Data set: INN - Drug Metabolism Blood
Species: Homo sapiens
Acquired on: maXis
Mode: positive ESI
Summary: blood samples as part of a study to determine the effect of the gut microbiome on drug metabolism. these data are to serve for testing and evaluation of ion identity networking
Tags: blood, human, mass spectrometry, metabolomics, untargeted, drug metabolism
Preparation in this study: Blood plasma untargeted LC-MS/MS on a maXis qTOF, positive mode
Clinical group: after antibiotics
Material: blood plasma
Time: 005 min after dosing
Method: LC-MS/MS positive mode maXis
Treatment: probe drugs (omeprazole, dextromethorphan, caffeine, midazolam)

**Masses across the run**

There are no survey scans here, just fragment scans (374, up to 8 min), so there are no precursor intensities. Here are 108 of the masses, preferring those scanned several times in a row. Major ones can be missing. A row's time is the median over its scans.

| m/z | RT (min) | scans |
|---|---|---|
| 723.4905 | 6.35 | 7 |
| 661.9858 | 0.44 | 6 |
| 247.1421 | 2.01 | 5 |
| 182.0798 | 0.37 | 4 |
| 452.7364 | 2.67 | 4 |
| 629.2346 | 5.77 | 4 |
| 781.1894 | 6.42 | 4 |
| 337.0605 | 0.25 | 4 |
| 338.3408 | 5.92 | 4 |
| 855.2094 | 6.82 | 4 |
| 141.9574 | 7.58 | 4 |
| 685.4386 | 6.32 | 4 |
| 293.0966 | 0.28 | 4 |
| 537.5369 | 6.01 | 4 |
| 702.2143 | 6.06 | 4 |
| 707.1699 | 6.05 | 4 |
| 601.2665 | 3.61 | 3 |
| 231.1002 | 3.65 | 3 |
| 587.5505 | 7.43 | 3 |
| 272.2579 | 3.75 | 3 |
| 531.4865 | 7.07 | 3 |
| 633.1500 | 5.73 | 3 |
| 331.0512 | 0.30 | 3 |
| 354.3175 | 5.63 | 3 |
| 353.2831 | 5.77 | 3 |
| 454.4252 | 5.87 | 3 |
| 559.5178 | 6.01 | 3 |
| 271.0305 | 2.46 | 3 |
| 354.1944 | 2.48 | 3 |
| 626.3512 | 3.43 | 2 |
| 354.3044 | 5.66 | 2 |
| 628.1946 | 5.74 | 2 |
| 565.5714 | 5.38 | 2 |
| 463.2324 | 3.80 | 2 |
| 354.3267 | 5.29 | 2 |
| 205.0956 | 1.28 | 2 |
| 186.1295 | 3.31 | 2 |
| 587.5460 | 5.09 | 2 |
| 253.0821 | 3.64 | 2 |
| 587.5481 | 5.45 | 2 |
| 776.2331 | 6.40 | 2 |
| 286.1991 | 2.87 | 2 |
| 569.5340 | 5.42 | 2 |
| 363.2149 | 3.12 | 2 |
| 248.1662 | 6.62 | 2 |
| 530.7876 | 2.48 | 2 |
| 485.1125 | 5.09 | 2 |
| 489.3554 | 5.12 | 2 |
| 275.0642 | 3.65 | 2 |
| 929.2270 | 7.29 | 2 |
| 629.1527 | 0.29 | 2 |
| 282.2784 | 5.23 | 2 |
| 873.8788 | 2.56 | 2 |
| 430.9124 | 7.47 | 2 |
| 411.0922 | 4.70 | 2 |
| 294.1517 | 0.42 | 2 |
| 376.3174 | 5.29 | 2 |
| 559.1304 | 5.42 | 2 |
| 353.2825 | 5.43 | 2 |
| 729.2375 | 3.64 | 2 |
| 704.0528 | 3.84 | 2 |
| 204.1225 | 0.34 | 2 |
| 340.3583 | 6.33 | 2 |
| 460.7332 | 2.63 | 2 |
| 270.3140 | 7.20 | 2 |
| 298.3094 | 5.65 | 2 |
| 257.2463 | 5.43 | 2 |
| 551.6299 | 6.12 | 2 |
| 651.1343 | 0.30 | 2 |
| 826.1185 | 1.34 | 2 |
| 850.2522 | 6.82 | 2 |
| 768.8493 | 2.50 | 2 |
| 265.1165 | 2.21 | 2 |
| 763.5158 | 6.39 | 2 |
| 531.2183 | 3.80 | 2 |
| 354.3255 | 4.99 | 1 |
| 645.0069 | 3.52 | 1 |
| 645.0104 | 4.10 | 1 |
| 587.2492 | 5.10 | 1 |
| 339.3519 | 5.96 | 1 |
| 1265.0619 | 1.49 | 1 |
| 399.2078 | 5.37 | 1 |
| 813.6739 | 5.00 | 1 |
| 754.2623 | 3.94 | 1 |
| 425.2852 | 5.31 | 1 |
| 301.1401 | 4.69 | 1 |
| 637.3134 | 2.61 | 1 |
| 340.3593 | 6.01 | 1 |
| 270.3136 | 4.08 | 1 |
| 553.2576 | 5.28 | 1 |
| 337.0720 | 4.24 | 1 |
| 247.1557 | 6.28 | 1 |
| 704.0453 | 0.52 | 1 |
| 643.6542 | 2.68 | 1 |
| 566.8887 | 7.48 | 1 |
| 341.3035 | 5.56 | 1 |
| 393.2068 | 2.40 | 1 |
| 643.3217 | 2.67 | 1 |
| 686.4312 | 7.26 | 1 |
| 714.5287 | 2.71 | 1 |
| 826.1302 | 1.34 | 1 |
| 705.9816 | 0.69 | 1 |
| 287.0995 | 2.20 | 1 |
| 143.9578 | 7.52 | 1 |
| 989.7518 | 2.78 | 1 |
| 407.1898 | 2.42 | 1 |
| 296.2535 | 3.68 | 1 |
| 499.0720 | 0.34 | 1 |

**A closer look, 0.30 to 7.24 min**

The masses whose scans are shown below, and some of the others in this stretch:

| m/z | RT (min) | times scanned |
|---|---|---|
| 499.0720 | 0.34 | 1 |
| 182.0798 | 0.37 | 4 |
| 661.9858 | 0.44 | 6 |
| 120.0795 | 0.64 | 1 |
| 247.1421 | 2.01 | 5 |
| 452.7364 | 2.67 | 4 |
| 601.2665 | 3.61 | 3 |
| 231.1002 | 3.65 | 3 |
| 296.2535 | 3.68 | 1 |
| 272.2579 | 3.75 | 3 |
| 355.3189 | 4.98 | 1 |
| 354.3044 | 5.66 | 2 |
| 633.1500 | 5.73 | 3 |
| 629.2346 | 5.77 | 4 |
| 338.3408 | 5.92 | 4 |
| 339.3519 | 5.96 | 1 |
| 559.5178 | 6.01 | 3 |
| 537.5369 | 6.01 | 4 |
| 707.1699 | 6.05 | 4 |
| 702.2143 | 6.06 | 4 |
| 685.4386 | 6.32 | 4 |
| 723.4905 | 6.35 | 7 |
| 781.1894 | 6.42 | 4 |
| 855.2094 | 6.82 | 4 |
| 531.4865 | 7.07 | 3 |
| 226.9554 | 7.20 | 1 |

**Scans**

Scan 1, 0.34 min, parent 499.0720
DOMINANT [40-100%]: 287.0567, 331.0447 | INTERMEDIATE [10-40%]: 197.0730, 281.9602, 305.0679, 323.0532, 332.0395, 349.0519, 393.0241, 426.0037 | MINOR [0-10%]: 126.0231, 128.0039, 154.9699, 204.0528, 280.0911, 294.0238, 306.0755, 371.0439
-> Tentative formulas, best first: C14H20N4O14P+ 0.10. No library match.

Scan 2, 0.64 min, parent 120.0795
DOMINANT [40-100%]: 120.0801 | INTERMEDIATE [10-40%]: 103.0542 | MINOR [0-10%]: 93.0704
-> Composition C8H10N+; not identified further. A better scan would help confirm this. Confidence 0.92.
Fragment ions:
  120.0801 precursor
  103.0542 C8H7+
  93.0704 C7H9+

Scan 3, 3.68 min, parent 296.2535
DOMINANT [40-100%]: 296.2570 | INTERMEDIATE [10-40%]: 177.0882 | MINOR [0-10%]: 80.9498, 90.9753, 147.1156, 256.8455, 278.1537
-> Composition C16H35NNaO2+; not identified further. Another ion of the same compound would help confirm this.

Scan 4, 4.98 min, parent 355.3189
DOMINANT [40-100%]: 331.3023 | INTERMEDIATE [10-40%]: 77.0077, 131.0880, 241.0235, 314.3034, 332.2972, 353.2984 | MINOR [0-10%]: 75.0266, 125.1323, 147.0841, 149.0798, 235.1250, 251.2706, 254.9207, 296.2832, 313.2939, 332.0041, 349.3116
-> Low-mass fragments fit 125.1323 C9H17+. No formula scored well. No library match.

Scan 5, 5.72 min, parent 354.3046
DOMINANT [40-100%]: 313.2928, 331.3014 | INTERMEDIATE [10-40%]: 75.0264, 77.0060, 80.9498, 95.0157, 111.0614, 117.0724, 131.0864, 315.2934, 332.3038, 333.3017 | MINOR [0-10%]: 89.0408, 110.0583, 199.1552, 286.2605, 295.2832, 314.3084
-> No formula scored well. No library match.

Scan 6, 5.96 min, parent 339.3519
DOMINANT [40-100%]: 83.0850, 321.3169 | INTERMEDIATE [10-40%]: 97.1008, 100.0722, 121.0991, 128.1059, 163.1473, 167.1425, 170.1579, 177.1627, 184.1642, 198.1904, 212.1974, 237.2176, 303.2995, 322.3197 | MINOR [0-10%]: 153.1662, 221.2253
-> Low-mass fragments fit 97.1008 C7H13+, 83.0850 C6H11+. No formula scored well. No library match.

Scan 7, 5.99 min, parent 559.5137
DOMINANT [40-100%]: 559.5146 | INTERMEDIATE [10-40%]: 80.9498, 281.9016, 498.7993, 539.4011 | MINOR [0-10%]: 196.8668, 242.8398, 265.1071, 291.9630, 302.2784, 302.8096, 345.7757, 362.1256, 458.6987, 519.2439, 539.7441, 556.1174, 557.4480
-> Ion formula probably C34H68N2NaO2+. Another ion of the same compound would help confirm this.

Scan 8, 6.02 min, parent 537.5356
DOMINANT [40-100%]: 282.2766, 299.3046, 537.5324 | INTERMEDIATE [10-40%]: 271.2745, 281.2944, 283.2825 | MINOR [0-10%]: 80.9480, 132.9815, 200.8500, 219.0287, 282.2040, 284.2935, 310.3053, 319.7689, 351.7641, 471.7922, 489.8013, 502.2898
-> Tentatively N-[2-(hexadecanoylamino)ethyl]hexadecanamide, CCCCCCCCCCCCCCCC(=O)NCCNC(=O)CCCCCCCCCCCCCCC or a related isomer (C34H68N2O2, [M+H]+). Confidence 0.65.
Fragment ions:
  537.5324 precursor
  299.3046 C18H39N2O+
  284.2935 C18H38NO+
  282.2766 C18H36NO+
  281.2944 C18H37N2+
  271.2745 C16H35N2O+

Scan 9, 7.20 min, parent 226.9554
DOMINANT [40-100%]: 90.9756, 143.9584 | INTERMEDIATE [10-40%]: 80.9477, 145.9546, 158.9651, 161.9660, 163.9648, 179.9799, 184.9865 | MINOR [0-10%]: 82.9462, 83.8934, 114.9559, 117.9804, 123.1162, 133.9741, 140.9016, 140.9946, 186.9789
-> Reads as inorganic or metal-containing ion. Confidence 0.80.

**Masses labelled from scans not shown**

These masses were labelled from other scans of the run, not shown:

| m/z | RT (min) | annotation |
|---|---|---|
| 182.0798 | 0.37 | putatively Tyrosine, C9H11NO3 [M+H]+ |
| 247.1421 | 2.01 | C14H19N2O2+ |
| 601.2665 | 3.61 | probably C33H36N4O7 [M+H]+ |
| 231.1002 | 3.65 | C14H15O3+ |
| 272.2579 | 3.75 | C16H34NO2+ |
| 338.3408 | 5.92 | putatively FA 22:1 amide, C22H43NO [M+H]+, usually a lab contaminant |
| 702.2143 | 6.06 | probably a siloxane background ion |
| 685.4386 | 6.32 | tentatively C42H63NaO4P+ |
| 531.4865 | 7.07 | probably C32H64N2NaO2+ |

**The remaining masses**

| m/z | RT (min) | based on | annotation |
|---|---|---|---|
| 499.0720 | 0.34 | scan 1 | unassigned |
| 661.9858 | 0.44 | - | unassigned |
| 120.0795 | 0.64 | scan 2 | probably C8H10N+ |
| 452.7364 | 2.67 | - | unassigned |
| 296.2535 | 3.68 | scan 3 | probably C16H35NNaO2+ |
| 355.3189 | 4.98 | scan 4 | unassigned |
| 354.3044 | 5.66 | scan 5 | unassigned |
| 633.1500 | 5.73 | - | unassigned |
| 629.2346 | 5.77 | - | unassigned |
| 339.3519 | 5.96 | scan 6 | unassigned |
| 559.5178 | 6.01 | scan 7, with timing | probably [M+Na]+ of the molecule that gives 537.5369 (tentatively N-[2-(hexadecanoylamino)ethyl]hexadecanamide or an isomer), usually a lab contaminant |
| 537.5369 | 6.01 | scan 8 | tentatively N-[2-(hexadecanoylamino)ethyl]hexadecanamide or an isomer, C34H68N2O2 [M+H]+, usually a lab contaminant |
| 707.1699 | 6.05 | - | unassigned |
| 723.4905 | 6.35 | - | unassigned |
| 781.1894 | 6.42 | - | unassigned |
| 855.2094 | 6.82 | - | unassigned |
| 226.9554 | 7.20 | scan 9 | probably an inorganic or metal-containing ion |

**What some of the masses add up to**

- At 6.01 min, 2 masses probably come from one molecule, tentatively N-[2-(hexadecanoylamino)ethyl]hexadecanamide or an isomer (C34H68N2O2), usually a lab contaminant: 537.5369 [M+H]+ and 559.5178 [M+Na]+.